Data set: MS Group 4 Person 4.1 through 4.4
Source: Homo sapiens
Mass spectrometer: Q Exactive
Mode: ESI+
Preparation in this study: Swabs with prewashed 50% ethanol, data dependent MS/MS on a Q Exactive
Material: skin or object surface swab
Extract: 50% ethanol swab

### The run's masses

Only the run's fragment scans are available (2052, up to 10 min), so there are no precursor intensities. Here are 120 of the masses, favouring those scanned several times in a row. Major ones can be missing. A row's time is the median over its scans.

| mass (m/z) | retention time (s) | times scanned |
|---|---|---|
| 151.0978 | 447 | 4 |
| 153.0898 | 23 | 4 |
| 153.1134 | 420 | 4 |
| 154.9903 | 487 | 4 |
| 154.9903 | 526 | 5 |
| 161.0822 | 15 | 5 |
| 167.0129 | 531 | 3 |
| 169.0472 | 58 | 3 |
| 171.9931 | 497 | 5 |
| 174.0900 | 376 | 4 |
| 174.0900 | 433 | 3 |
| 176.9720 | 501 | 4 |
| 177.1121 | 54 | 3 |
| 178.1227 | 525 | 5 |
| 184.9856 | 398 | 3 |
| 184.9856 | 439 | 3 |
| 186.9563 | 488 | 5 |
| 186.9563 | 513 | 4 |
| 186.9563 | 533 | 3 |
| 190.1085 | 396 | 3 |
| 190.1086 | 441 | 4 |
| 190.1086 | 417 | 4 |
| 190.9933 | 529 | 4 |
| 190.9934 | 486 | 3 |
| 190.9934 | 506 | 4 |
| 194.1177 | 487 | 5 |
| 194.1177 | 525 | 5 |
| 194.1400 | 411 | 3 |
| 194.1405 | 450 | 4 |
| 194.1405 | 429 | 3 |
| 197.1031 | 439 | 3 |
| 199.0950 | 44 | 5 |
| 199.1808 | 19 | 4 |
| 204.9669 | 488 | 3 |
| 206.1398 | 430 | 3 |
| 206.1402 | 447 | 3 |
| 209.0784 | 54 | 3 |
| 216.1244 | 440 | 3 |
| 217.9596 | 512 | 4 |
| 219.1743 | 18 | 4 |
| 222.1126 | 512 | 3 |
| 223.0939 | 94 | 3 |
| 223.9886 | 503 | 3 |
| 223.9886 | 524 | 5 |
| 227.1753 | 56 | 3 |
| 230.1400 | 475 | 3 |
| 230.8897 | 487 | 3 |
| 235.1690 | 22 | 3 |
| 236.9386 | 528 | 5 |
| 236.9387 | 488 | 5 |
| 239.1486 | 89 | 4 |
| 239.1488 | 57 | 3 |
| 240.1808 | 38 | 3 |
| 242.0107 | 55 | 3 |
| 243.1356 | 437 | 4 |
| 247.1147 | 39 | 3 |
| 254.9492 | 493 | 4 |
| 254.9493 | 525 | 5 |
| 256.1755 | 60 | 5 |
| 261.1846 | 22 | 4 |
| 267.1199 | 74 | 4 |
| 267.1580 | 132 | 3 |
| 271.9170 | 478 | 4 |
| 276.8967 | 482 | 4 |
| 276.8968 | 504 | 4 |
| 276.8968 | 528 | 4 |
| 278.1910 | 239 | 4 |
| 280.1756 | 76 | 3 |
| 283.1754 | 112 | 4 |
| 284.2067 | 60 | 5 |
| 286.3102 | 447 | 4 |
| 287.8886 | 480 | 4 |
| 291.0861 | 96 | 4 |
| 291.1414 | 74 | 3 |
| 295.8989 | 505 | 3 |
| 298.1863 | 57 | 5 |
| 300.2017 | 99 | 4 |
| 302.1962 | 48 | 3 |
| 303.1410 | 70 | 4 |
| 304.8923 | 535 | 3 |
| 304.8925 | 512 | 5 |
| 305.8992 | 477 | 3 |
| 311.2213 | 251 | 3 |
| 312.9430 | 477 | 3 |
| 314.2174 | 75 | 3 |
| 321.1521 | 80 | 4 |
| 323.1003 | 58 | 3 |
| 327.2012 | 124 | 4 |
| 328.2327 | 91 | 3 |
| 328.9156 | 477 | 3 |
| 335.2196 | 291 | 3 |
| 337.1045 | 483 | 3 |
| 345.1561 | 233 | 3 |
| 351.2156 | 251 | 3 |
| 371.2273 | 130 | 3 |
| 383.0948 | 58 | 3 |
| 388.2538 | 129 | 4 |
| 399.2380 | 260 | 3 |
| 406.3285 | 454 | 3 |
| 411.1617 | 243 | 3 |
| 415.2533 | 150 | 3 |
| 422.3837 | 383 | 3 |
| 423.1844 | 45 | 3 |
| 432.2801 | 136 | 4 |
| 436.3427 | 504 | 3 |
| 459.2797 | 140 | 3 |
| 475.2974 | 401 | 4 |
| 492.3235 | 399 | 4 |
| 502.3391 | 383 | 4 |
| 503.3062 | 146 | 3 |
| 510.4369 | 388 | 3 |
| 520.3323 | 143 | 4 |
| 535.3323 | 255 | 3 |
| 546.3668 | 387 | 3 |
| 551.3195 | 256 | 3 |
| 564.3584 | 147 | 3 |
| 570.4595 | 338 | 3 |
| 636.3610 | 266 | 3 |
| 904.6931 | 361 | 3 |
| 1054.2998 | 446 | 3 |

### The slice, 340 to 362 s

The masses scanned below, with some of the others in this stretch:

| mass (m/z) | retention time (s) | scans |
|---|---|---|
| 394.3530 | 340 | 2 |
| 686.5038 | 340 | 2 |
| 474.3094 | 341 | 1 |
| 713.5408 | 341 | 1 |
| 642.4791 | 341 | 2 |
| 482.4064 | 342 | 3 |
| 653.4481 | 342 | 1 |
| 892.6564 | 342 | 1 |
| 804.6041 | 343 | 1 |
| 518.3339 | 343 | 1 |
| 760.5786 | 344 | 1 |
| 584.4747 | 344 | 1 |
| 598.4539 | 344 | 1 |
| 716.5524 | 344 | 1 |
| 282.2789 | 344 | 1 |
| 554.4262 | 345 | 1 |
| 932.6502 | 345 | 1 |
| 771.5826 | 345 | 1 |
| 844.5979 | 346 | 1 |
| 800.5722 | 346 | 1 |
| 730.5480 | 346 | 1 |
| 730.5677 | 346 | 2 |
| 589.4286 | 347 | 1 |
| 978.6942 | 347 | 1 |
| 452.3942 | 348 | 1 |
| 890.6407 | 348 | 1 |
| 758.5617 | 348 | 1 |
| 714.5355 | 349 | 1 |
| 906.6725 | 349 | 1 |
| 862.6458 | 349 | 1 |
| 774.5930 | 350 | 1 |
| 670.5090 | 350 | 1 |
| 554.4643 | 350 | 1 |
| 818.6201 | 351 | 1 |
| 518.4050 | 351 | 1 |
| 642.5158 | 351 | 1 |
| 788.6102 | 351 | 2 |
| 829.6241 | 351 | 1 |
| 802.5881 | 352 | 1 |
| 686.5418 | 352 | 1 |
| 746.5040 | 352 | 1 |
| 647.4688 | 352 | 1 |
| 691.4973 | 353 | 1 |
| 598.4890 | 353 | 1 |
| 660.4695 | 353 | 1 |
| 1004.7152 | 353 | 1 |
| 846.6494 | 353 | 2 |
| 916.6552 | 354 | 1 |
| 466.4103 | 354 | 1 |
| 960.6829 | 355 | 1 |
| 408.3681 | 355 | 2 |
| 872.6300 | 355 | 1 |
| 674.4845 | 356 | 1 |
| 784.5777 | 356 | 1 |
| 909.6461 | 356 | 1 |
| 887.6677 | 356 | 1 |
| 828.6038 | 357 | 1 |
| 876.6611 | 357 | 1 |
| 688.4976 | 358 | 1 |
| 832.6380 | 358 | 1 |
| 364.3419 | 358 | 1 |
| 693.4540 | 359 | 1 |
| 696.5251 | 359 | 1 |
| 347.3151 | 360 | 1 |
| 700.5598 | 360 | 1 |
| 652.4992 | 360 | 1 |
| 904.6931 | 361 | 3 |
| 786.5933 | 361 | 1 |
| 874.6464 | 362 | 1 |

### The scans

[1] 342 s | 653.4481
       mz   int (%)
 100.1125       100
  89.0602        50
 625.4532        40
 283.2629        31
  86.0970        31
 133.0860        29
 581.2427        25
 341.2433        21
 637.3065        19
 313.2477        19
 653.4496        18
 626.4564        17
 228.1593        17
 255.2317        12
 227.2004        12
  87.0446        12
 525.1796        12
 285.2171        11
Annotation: Losses from the precursor: CO to 625.4532. Low-mass fragments fit 100.1125 C6H14N+, 89.0602 C4H9O2+, 87.0446 C4H7O2+, 86.0970 C5H12N+. Often a marker: 89.0602 (polyethylene glycol unit), 86.0970 (leucine or isoleucine immonium); isomers are possible. Formula: undetermined. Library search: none.

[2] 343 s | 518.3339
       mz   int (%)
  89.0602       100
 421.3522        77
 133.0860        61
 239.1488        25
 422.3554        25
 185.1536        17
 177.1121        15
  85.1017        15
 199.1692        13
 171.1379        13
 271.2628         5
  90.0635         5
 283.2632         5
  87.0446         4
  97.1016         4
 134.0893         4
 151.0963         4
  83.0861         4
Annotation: [M+NH4]+ of C23H48O9S; a weak lead is CCCCCCCCCCCCCOCCOCCOCCOCCOCCOS(=O)(=O)O or something close to it. Confidence 0.68.
Peak formulas, by exact mass:
  85.1017 C6H13+
  87.0446 C4H7O2+
  89.0602 C4H9O2+
  171.1379 C10H19O2+
  185.1536 C11H21O2+
  199.1692 C12H23O2+
  239.1488 C10H23O6+
  271.2628 C17H35O2+
  283.2632 C18H35O2+
  421.3522 C23H49O6+ loss of H3NO3S

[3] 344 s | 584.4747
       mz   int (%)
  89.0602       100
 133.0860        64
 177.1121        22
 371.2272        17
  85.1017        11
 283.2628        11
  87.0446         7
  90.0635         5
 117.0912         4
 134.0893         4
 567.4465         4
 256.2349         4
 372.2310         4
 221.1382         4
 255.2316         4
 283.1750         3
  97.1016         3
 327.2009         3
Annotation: [M+NH4]+ of C30H62O9; a weak lead is CCCCCCCCCCCCCCOCCOCCOCCOCCOCCOCCOCCOCCO or something close to it. Confidence 0.64.
Peak formulas, by exact mass:
  85.1017 C6H13+
  87.0446 C4H7O2+
  89.0602 C4H9O2+
  117.0912 C6H13O2+
  283.2628 C18H35O2+
  371.2272 C16H35O9+
  567.4465 C30H63O9+ loss of NH3

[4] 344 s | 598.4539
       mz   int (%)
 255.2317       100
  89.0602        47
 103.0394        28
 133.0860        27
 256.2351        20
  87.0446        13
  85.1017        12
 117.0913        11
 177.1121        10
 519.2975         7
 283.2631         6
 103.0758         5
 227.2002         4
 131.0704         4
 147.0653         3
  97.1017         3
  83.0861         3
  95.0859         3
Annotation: [M+NH4]+ of C30H60O10; a weak lead is CCCCCCCCCCCCCC(=O)OCCOCCOCCOCCOCCOCCOCCOCCO or something close to it. Confidence 0.51.
Peak formulas, by exact mass:
  85.1017 C6H13+
  87.0446 C4H7O2+
  89.0602 C4H9O2+
  103.0394 C4H7O3+
  103.0758 C5H11O2+
  117.0913 C6H13O2+
  227.2002 C14H27O2+
  255.2317 C16H31O2+
  283.2631 C18H35O2+

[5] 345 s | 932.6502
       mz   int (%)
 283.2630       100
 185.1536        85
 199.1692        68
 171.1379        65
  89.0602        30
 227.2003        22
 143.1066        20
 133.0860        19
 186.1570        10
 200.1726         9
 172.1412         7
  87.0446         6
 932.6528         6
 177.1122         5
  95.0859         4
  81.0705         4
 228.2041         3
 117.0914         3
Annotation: Low-mass fragments fit 89.0602 C4H9O2+, 87.0446 C4H7O2+. Often a marker: 89.0602 (polyethylene glycol unit); isomers are possible. Formula: undetermined. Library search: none.

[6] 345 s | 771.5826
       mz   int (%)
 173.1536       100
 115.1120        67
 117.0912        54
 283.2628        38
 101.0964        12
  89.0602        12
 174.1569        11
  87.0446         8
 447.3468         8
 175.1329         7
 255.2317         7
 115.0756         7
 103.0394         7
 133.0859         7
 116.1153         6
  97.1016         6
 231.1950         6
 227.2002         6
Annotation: Likely formula C40H82O13 ([M+H]+, ion C40H83O13+). Confidence 0.81.
Peak formulas, by exact mass:
  87.0446 C4H7O2+
  89.0602 C4H9O2+
  97.1016 C7H13+
  101.0964 C6H13O+
  103.0394 C4H7O3+
  115.0756 C6H11O2+
  115.1120 C7H15O+
  117.0912 C6H13O2+
  173.1536 C10H21O2+
  175.1329 C9H19O3+
  227.2002 C14H27O2+
  231.1950 C13H27O3+
  255.2317 C16H31O2+
  283.2628 C18H35O2+
Structure candidates for C40H82O13 [M+H]+, most likely first:
  CCCCOC(C)COC(C)COC(C)COC(C)COC(C)COC(C)COC(C)COC(C)COC(C)COC(C)COC(C)COC(C)CO, p=16%
  CCCCOCC(C)OCC(C)OCC(C)OCC(C)OCC(C)OCC(C)OCC(C)OCC(C)OCC(C)OCC(C)OCC(C)OCC(C)O, p=15%
  CCCCOCCCOCCCOCCCOCCCOCCCOCCCOCCCOCCCOCCCOCCCOCCCOCCCO, p=4%
  something else, p=65%

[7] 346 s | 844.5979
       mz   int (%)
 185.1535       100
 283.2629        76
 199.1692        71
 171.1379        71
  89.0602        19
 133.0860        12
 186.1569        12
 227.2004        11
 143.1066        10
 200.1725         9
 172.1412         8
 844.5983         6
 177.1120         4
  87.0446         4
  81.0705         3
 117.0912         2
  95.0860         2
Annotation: [M+NH4]+ of C42H82O15; a weak lead is CCCCCCCCCC(=O)OCCOCCOCCOCCOCCOCCOCCOCCOCCOCCOCCOCCOC(=O)CCCCCCC or something close to it. A better scan would help confirm this. Confidence 0.52.
Peak formulas, by exact mass:
  89.0602 C4H9O2+
  143.1066 C8H15O2+
  171.1379 C10H19O2+
  185.1535 C11H21O2+
  199.1692 C12H23O2+
  227.2004 C14H27O2+
  283.2629 C18H35O2+
  844.5983 precursor
Structure candidates for C42H82O15 [M+NH4]+, most likely first:
  CCCCCCCCCC(=O)OCCOCCOCCOCCOCCOCCOCCOCCOCCOCCOCCOCCOC(=O)CCCCCCC, p=25%
  CCCCCCCCCC(=O)OCCOCCOCCOCCOCCOCCOCCOCCOCCOCCOCCOCCOC(=O)C(CC)CCCC, p=12%
  CCCCCCCCCCCC(=O)OCCOCCOCCOCCOCCOCCOCCOCCOCCOCCOCCOCCOC(=O)CCCCC, p=5%
  something else, p=58%

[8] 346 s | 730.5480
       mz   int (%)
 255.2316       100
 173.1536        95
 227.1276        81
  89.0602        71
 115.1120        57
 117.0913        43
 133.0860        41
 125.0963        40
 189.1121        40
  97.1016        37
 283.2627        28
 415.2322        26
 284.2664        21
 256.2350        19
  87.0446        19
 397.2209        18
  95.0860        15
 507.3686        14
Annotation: Low-mass fragments fit 97.1016 C7H13+, 95.0860 C7H11+, 89.0602 C4H9O2+, 87.0446 C4H7O2+. Often a marker: 89.0602 (polyethylene glycol unit); isomers are possible. Candidate ion formulas, none certain: C40H76NO10+, score 0.37. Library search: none.

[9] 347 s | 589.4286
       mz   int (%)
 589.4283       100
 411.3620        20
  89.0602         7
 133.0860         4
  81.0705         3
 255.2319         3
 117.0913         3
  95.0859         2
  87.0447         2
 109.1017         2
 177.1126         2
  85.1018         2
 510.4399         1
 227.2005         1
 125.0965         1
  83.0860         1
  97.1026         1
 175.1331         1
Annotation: Elutes with scan 3, and together they fit one molecule, C30H62O9, as [M+NH4]+ there and [M+Na]+ here. That would make the ion C30H62NaO9+.
Peak formulas, by exact mass:
  81.0705 C6H9+
  83.0860 C6H11+
  85.1018 C6H13+
  87.0447 C4H7O2+
  89.0602 C4H9O2+
  95.0859 C7H11+
  109.1017 C8H13+
  117.0913 C6H13O2+
  125.0965 C8H13O+
  175.1331 C9H19O3+
  227.2005 C14H27O2+
  255.2319 C16H31O2+
  589.4283 precursor

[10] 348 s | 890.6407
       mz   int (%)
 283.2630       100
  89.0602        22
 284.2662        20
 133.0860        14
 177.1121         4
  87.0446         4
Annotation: [M+NH4]+ of C44H88O16; probably CCCCCCCCCCCCCCCC(=O)OCCOCCOCCOCCOCCOCCOCCOCCOCCOCCOCCOCCOCCOCCO or a near isomer. Confidence 0.73.
Peak formulas, by exact mass:
  89.0602 C4H9O2+
  283.2630 C18H35O2+

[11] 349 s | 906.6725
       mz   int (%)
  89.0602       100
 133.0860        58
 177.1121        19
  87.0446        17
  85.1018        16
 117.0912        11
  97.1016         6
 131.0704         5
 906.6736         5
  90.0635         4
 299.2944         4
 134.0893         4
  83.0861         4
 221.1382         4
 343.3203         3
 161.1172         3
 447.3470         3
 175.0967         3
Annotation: Likely formula C45H92O16 ([M+NH4]+, ion C45H96NO16+). Confidence 0.93.
Peak formulas, by exact mass:
  85.1018 C6H13+
  87.0446 C4H7O2+
  89.0602 C4H9O2+
  97.1016 C7H13+
  117.0912 C6H13O2+
  131.0704 C6H11O3+
  299.2944 C19H39O2+
  906.6736 precursor
Structure candidates for C45H92O16 [M+NH4]+, most likely first:
  CCCCCCCCCCCCCCCOCCOCCOCCOCCOCCOCCOCCOCCOCCOCCOCCOCCOCCOCCOCCO, p=22%
  something else, p=78%

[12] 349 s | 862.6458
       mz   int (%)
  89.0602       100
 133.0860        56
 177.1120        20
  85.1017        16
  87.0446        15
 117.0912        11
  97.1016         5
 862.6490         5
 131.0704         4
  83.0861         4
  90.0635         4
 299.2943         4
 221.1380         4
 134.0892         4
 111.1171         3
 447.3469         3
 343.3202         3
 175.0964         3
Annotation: Likely formula C43H88O15 ([M+NH4]+, ion C43H92NO15+). Confidence 0.96.
Peak formulas, by exact mass:
  83.0861 C6H11+
  85.1017 C6H13+
  87.0446 C4H7O2+
  89.0602 C4H9O2+
  97.1016 C7H13+
  117.0912 C6H13O2+
  131.0704 C6H11O3+
  299.2943 C19H39O2+
  862.6490 precursor

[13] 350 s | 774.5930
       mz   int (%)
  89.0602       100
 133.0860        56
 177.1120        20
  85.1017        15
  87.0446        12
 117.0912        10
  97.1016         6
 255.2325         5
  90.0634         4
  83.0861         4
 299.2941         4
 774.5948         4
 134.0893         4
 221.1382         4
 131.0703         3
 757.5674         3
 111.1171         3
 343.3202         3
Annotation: Likely formula C39H80O13 ([M+NH4]+, ion C39H84NO13+). Confidence 0.99.
Peak formulas, by exact mass:
  83.0861 C6H11+
  85.1017 C6H13+
  87.0446 C4H7O2+
  89.0602 C4H9O2+
  97.1016 C7H13+
  117.0912 C6H13O2+
  255.2325 C16H31O2+
  299.2941 C19H39O2+
  774.5948 precursor
Structure candidates for C39H80O13 [M+NH4]+, most likely first:
  CCCCCCCCCCCCCCCOCCOCCOCCOCCOCCOCCOCCOCCOCCOCCOCCOCCO, p=49%
  something else, p=51%

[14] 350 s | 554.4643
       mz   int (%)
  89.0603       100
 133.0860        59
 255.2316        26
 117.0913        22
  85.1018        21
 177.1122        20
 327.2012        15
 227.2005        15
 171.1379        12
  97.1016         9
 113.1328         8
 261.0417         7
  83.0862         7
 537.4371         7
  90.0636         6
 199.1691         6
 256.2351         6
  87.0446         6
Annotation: Likely formula C29H60O8 ([M+NH4]+, ion C29H64NO8+). Confidence 0.95.
Peak formulas, by exact mass:
  83.0862 C6H11+
  85.1018 C6H13+
  87.0446 C4H7O2+
  97.1016 C7H13+
  113.1328 C8H17+
  117.0913 C6H13O2+
  171.1379 C10H19O2+
  199.1691 C12H23O2+
  227.2005 C14H27O2+
  255.2316 C16H31O2+
  327.2012 C14H31O8+
  537.4371 C29H61O8+ loss of NH3
Structure candidates for C29H60O8 [M+NH4]+, most likely first:
  CCCCCCCCCCCCCCCOCCOCCOCCOCCOCCOCCOCCO, p=48%
  something else, p=52%

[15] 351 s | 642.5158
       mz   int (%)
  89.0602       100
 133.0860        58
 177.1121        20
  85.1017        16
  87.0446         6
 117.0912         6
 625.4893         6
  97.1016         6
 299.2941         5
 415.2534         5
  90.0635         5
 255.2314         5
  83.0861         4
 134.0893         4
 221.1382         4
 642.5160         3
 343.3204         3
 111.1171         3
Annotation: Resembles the [M+NH4]+ spectrum of Polidocanol (CCCCCCCCCCCCOCCOCCOCCOCCOCCOCCOCCOCCOCCO, m/z 600.4681); the precursor differs by +C3H6. Ion C33H72NO10+, neutral C33H68O10. Reads as C3H6 more (longer chain). The formula is firmer than the structure.
Peak formulas, by exact mass:
  83.0861 C6H11+
  85.1017 C6H13+
  87.0446 C4H7O2+
  89.0602 C4H9O2+
  97.1016 C7H13+
  111.1171 C8H15+
  117.0912 C6H13O2+
  221.1382 C10H21O5+
  299.2941 C19H39O2+
  343.3204 C21H43O3+
  415.2534 C18H39O10+
  625.4893 C33H69O10+ loss of NH3
  642.5160 precursor

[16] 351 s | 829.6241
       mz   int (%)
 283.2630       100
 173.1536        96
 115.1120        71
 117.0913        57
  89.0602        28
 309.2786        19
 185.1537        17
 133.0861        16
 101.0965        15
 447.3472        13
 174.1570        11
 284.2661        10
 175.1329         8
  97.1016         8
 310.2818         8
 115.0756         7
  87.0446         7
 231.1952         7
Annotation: Best ion formula, uncertain: C43H89O14+. Another ion of the same compound would help confirm this. Confidence 0.77.
Peak formulas, by exact mass:
  87.0446 C4H7O2+
  89.0602 C4H9O2+
  97.1016 C7H13+
  101.0965 C6H13O+
  115.0756 C6H11O2+
  115.1120 C7H15O+
  117.0913 C6H13O2+
  173.1536 C10H21O2+
  175.1329 C9H19O3+
  185.1537 C11H21O2+
  231.1952 C13H27O3+
  283.2630 C18H35O2+
  309.2786 C20H37O2+
  447.3472 C28H47O4+

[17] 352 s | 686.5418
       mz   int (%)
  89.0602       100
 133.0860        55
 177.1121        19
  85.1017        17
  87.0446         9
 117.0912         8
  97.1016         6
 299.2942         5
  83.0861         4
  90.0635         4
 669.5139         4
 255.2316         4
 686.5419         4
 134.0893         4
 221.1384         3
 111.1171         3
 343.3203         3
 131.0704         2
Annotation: [M+NH4]+ of C35H72O11; a weak lead is CCCCCCCCCCCCCCCOCCOCCOCCOCCOCCOCCOCCOCCOCCOCCO or something close to it. Confidence 0.52.
Peak formulas, by exact mass:
  83.0861 C6H11+
  85.1017 C6H13+
  87.0446 C4H7O2+
  89.0602 C4H9O2+
  97.1016 C7H13+
  117.0912 C6H13O2+
  255.2316 C16H31O2+
  299.2942 C19H39O2+
  669.5139 C35H73O11+ loss of NH3
  686.5419 precursor
Structure candidates for C35H72O11 [M+NH4]+, most likely first:
  CCCCCCCCCCCCCCCOCCOCCOCCOCCOCCOCCOCCOCCOCCOCCO, p=40%
  something else, p=60%

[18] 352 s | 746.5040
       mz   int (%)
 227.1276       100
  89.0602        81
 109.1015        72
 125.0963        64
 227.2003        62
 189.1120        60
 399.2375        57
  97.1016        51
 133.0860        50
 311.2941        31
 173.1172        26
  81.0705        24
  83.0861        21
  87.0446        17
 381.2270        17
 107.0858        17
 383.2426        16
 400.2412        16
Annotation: Low-mass fragments fit 109.1015 C8H13+, 107.0858 C8H11+, 97.1016 C7H13+, 89.0602 C4H9O2+, 87.0446 C4H7O2+, 83.0861 C6H11+, 81.0705 C6H9+. Often a marker: 89.0602 (polyethylene glycol unit); isomers are possible. Candidate ion formulas, none certain: C39H72NO12+, score 0.16. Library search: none.

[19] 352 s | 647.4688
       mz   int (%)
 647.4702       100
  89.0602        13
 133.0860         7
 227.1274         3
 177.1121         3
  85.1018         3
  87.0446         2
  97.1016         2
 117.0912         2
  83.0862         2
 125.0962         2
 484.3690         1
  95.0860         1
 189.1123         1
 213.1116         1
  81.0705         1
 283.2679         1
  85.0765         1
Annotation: Comes out with scan 15, and the two masses fit one molecule, C33H68O10, as [M+NH4]+ there and [M+Na]+ here. That would make the ion C33H68NaO10+.
Peak formulas, by exact mass:
  81.0705 C6H9+
  83.0862 C6H11+
  85.1018 C6H13+
  87.0446 C4H7O2+
  89.0602 C4H9O2+
  95.0860 C7H11+
  97.1016 C7H13+
  117.0912 C6H13O2+
  125.0962 C8H13O+
  189.1123 C9H17O4+
  213.1116 C11H17O4+
  227.1274 C12H19O4+
  647.4702 precursor

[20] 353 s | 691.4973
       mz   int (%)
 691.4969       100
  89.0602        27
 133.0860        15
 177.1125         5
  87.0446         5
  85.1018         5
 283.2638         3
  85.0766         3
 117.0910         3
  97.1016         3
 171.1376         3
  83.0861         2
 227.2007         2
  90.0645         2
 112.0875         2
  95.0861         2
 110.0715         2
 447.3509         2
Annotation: Elutes with scan 17, and together they fit one molecule, C35H72O11, as [M+NH4]+ there and [M+Na]+ here. From this scan alone: Low-mass fragments fit 97.1016 C7H13+, 95.0861 C7H11+, 89.0602 C4H9O2+, 87.0446 C4H7O2+, 85.1018 C6H13+, 85.0766 C4H9N2+, 83.0861 C6H11+. Often a marker: 89.0602 (polyethylene glycol unit); isomers are possible. Formula: undetermined. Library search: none.

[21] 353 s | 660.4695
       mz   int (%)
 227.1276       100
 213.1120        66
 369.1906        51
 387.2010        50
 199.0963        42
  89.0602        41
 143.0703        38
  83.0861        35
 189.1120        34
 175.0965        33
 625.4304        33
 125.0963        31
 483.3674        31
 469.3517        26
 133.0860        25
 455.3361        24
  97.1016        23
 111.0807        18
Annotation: Best ion formula, uncertain: C35H66NO10+.
Peak formulas, by exact mass:
  83.0861 C6H11+
  97.1016 C7H13+
  111.0807 C7H11O+
  125.0963 C8H13O+
  143.0703 C7H11O3+
  175.0965 C8H15O4+
  189.1120 C9H17O4+
  199.0963 C10H15O4+
  213.1120 C11H17O4+
  227.1276 C12H19O4+
  387.2010 C19H31O8+
  455.3361 C26H47O6+
  469.3517 C27H49O6+
  483.3674 C28H51O6+
  625.4304 C35H61O9+ loss of H2O + NH3

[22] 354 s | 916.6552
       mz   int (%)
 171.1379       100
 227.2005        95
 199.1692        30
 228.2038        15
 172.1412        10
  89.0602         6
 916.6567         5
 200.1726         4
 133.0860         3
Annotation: Likely formula C46H90O16 ([M+NH4]+, ion C46H94NO16+). Confidence 0.96.
Peak formulas, by exact mass:
  89.0602 C4H9O2+
  171.1379 C10H19O2+
  199.1692 C12H23O2+
  227.2005 C14H27O2+
  916.6567 precursor
Structure candidates for C46H90O16 [M+NH4]+, most likely first:
  CCCCCCCCCCCC(=O)OCCOCCOCCOCCOCCOCCOCCOCCOCCOCCOCCOCCOCCOC(=O)CCCCCCC (in silico), p=22%
  something else, p=78%

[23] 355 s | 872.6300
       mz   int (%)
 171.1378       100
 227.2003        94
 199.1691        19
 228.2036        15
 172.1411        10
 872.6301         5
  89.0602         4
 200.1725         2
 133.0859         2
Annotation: [M+NH4]+ of C44H86O15; probably CCCCCCCCCCCC(=O)OCCOCCOCCOCCOCCOCCOCCOCCOCCOCCOCCOCCOC(=O)CCCCCCC or a near isomer. Confidence 0.75.
Peak formulas, by exact mass:
  171.1378 C10H19O2+
  199.1691 C12H23O2+
  227.2003 C14H27O2+
  872.6301 precursor

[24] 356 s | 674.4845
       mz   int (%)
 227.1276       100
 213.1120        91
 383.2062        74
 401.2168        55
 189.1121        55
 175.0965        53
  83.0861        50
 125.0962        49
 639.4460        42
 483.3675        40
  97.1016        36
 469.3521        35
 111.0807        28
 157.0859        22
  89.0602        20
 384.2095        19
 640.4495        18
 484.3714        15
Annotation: Best ion formula, uncertain: C36H68NO10+.
Peak formulas, by exact mass:
  83.0861 C6H11+
  97.1016 C7H13+
  111.0807 C7H11O+
  125.0962 C8H13O+
  157.0859 C8H13O3+
  175.0965 C8H15O4+
  189.1121 C9H17O4+
  213.1120 C11H17O4+
  227.1276 C12H19O4+
  401.2168 C20H33O8+
  469.3521 C27H49O6+
  483.3675 C28H51O6+
  639.4460 C36H63O9+ loss of H2O + NH3

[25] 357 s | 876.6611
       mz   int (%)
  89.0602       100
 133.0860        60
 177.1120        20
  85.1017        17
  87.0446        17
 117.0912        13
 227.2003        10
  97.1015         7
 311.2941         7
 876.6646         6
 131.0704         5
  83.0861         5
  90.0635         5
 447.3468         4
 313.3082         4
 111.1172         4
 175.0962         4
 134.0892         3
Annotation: Likely formula C44H90O15 ([M+NH4]+, ion C44H94NO15+). Confidence 0.95. Likely class: Organooxygen compounds.
Peak formulas, by exact mass:
  83.0861 C6H11+
  85.1017 C6H13+
  87.0446 C4H7O2+
  89.0602 C4H9O2+
  97.1015 C7H13+
  117.0912 C6H13O2+
  131.0704 C6H11O3+
  227.2003 C14H27O2+
  311.2941 C20H39O2+
  447.3468 C28H47O4+
  876.6646 precursor
Structure candidates for C44H90O15 [M+NH4]+, most likely first:
  CCCCCCCCCCCCCCCCOCCOCCOCCOCCOCCOCCOCCOCCOCCOCCOCCOCCOCCOCCO, p=43%
  something else, p=57%

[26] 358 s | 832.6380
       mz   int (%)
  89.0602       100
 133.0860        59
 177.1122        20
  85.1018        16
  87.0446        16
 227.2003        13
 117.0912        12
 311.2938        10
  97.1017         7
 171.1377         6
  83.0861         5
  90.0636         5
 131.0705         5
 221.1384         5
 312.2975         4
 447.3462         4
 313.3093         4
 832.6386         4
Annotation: Likely formula C42H86O14 ([M+NH4]+, ion C42H90NO14+). Confidence 0.94.
Peak formulas, by exact mass:
  83.0861 C6H11+
  85.1018 C6H13+
  87.0446 C4H7O2+
  89.0602 C4H9O2+
  97.1017 C7H13+
  117.0912 C6H13O2+
  131.0705 C6H11O3+
  171.1377 C10H19O2+
  221.1384 C10H21O5+
  227.2003 C14H27O2+
  311.2938 C20H39O2+
  832.6386 precursor

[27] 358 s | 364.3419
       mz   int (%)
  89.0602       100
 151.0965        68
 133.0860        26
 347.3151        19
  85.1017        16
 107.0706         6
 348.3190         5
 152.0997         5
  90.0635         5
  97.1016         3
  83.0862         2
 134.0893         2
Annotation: [M+NH4]+ of C20H42O4; a weak lead is 2-[2-(2-tetradecoxyethoxy)ethoxy]ethanol, CCCCCCCCCCCCCCOCCOCCOCCO or something close to it. Confidence 0.61.
Peak formulas, by exact mass:
  85.1017 C6H13+
  107.0706 C4H11O3+
  151.0965 C6H15O4+
  347.3151 C20H43O4+ loss of NH3

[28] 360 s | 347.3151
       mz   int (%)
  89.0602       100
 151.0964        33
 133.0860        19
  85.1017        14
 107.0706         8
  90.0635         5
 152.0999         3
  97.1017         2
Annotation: Elutes with scan 27, and together they fit one molecule, C20H42O4, as [M+NH4]+ there and [M+H]+ here. The ion is then C20H43O4+.
Peak formulas, by exact mass:
  85.1017 C6H13+
  107.0706 C4H11O3+
  151.0964 C6H15O4+

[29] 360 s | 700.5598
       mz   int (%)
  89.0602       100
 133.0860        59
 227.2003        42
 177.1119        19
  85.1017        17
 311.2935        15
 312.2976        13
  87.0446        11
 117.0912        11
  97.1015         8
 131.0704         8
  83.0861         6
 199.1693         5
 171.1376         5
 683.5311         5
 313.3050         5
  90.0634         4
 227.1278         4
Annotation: Likely formula C36H74O11 ([M+NH4]+, ion C36H78NO11+). Confidence 0.94.
Peak formulas, by exact mass:
  83.0861 C6H11+
  85.1017 C6H13+
  87.0446 C4H7O2+
  89.0602 C4H9O2+
  97.1015 C7H13+
  117.0912 C6H13O2+
  131.0704 C6H11O3+
  171.1376 C10H19O2+
  199.1693 C12H23O2+
  227.1278 C12H19O4+
  227.2003 C14H27O2+
  311.2935 C20H39O2+
  683.5311 C36H75O11+ loss of NH3
Structure candidates for C36H74O11 [M+NH4]+, most likely first:
  CCCCCCCCCCCCCCCCOCCOCCOCCOCCOCCOCCOCCOCCOCCOCCO, p=50%
  something else, p=50%

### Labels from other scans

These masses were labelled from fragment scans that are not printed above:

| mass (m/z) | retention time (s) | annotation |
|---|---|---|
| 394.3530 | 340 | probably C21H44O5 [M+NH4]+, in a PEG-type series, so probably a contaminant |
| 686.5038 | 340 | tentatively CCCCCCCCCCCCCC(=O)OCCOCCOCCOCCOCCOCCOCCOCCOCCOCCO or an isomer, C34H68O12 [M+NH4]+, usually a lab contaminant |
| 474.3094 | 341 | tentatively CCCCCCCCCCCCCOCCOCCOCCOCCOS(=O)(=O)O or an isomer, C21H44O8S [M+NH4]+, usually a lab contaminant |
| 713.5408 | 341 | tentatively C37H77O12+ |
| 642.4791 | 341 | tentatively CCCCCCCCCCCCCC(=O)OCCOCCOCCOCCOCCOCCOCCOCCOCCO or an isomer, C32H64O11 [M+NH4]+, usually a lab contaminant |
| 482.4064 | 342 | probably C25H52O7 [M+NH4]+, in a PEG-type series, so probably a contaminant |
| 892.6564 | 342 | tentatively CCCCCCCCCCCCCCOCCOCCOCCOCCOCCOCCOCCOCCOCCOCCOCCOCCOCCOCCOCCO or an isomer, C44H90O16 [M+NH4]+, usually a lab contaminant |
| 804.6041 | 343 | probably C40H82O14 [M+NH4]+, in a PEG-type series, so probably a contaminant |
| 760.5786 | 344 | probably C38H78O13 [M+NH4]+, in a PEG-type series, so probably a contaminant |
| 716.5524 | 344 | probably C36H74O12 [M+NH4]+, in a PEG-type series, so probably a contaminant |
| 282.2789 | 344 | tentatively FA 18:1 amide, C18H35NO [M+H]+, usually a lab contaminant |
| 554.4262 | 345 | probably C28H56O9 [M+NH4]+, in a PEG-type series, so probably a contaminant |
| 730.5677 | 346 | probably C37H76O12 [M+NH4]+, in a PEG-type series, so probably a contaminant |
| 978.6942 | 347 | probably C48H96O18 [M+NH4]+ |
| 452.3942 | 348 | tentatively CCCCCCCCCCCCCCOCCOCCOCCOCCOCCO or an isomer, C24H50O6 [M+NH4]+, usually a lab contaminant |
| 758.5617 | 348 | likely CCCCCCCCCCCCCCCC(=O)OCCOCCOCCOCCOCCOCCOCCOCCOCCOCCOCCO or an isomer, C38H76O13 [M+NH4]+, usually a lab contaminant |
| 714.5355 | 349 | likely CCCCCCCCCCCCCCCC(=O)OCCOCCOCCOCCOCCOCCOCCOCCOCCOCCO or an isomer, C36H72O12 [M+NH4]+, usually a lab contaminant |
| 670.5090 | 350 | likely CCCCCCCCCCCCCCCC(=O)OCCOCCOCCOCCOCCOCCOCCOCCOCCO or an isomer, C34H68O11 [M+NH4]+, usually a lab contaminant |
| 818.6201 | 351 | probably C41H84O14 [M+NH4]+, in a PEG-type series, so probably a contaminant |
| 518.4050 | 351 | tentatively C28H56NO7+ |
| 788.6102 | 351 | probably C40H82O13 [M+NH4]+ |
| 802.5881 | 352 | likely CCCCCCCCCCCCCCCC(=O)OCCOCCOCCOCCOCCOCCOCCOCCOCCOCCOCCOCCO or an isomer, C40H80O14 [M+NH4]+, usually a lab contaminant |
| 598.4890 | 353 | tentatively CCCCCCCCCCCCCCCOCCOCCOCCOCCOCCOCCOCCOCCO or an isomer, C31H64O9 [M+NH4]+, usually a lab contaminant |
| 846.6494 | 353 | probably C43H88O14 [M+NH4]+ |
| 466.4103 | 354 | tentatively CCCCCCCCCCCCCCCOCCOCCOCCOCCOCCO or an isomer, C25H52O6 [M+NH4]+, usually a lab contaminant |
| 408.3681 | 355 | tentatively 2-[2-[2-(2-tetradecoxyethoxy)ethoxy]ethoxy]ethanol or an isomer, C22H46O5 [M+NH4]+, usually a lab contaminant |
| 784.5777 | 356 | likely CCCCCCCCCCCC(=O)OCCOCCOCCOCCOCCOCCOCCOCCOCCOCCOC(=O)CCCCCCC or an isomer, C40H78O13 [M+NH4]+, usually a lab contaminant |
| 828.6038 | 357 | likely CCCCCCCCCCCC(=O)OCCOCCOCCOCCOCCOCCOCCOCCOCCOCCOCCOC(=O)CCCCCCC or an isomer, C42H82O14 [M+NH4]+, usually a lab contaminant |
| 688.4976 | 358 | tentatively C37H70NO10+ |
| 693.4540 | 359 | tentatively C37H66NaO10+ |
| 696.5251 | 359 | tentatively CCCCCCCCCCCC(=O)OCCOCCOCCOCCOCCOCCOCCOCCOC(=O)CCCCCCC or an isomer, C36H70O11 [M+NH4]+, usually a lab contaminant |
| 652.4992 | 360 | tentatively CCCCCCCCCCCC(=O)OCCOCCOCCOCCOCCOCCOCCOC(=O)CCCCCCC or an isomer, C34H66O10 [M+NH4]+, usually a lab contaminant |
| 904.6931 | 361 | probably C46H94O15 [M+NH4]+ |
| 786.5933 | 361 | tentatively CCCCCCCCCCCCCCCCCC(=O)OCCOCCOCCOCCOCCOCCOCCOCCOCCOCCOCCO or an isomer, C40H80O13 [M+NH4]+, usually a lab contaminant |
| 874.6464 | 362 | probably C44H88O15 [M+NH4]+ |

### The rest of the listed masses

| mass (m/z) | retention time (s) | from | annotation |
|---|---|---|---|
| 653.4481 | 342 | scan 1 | no label |
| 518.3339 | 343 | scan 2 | tentatively CCCCCCCCCCCCCOCCOCCOCCOCCOCCOS(=O)(=O)O or an isomer, C23H48O9S [M+NH4]+, usually a lab contaminant |
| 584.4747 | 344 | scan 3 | tentatively CCCCCCCCCCCCCCOCCOCCOCCOCCOCCOCCOCCOCCO or an isomer, C30H62O9 [M+NH4]+, usually a lab contaminant |
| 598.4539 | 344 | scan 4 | tentatively CCCCCCCCCCCCCC(=O)OCCOCCOCCOCCOCCOCCOCCOCCO or an isomer, C30H60O10 [M+NH4]+, usually a lab contaminant |
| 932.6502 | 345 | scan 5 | no label |
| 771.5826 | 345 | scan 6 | probably C40H82O13 [M+H]+ |
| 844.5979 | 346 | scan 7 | tentatively CCCCCCCCCC(=O)OCCOCCOCCOCCOCCOCCOCCOCCOCCOCCOCCOCCOC(=O)CCCCCCC or an isomer, C42H82O15 [M+NH4]+, usually a lab contaminant |
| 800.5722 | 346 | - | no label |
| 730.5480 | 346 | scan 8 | no label |
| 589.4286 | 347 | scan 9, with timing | probably [M+Na]+ of the molecule that gives 584.4747 (tentatively CCCCCCCCCCCCCCOCCOCCOCCOCCOCCOCCOCCOCCO or an isomer), usually a lab contaminant |
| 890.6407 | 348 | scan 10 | likely CCCCCCCCCCCCCCCC(=O)OCCOCCOCCOCCOCCOCCOCCOCCOCCOCCOCCOCCOCCOCCO or an isomer, C44H88O16 [M+NH4]+, usually a lab contaminant |
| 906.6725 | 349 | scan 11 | probably C45H92O16 [M+NH4]+, in a PEG-type series, so probably a contaminant |
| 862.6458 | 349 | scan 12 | probably C43H88O15 [M+NH4]+, in a PEG-type series, so probably a contaminant |
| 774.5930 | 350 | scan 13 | probably C39H80O13 [M+NH4]+, in a PEG-type series, so probably a contaminant |
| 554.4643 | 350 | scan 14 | probably C29H60O8 [M+NH4]+, in a PEG-type series, so probably a contaminant |
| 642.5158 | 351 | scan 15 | probably C33H68O10 [M+NH4]+, in a PEG-type series, so probably a contaminant |
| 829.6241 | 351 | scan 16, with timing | probably [M+H]+ of the molecule that gives 846.6494 (C43H88O14) |
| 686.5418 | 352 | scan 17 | tentatively CCCCCCCCCCCCCCCOCCOCCOCCOCCOCCOCCOCCOCCOCCOCCO or an isomer, C35H72O11 [M+NH4]+, usually a lab contaminant |
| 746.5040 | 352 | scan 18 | no label |
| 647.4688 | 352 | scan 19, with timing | probably [M+Na]+ of the molecule that gives 642.5158 (C33H68O10), in a PEG-type series, so probably a contaminant |
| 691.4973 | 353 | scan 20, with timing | probably [M+Na]+ of the molecule that gives 686.5418 (C35H72O11), usually a lab contaminant |
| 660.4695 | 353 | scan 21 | tentatively C35H66NO10+ |
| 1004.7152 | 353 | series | likely a PEG-type polymer or detergent, one of a series with steps of C2H4O |
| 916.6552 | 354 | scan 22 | probably C46H90O16 [M+NH4]+, in a PEG-type series, so probably a contaminant |
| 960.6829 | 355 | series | likely a PEG-type polymer or detergent, one of a series with steps of C2H4O |
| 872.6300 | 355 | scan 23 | likely CCCCCCCCCCCC(=O)OCCOCCOCCOCCOCCOCCOCCOCCOCCOCCOCCOCCOC(=O)CCCCCCC or an isomer, C44H86O15 [M+NH4]+, usually a lab contaminant |
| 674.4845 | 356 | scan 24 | tentatively C36H68NO10+ |
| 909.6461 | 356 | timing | probably [M+Na]+ of the molecule that gives 904.6931 (C46H94O15) |
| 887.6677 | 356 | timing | probably [M+H]+ of the molecule that gives 904.6931 (C46H94O15) |
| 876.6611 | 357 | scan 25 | probably C44H90O15 [M+NH4]+ |
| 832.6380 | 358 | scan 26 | probably C42H86O14 [M+NH4]+ |
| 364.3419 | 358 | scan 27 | tentatively 2-[2-(2-tetradecoxyethoxy)ethoxy]ethanol or an isomer, C20H42O4 [M+NH4]+, usually a lab contaminant |
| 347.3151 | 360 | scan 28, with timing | probably [M+H]+ of the molecule that gives 364.3419 (tentatively 2-[2-(2-tetradecoxyethoxy)ethoxy]ethanol or an isomer), usually a lab contaminant |
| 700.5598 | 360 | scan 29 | probably C36H74O11 [M+NH4]+ |

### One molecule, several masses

- At 344 s, 2 masses probably come from one molecule, tentatively CCCCCCCCCCCCCCOCCOCCOCCOCCOCCOCCOCCOCCO or an isomer (C30H62O9), usually a lab contaminant: 584.4747 [M+NH4]+ and 589.4286 [M+Na]+.
- At 351 s, 2 masses probably come from one molecule, C33H68O10, in a PEG-type series, so probably a contaminant: 642.5158 [M+NH4]+ and 647.4688 [M+Na]+.
- At 352 s, 2 masses probably come from one molecule, tentatively CCCCCCCCCCCCCCCOCCOCCOCCOCCOCCOCCOCCOCCOCCOCCO or an isomer (C35H72O11), usually a lab contaminant: 686.5418 [M+NH4]+ and 691.4973 [M+Na]+.
- At 353 s, 2 masses probably come from one molecule, C43H88O14: 846.6494 [M+NH4]+ and 829.6241 [M+H]+.
- At 358 s, 2 masses probably come from one molecule, tentatively 2-[2-(2-tetradecoxyethoxy)ethoxy]ethanol or an isomer (C20H42O4), usually a lab contaminant: 364.3419 [M+NH4]+ and 347.3151 [M+H]+.
- At 361 s, 3 masses probably come from one molecule, C46H94O15: 904.6931 [M+NH4]+, 887.6677 [M+H]+ and 909.6461 [M+Na]+.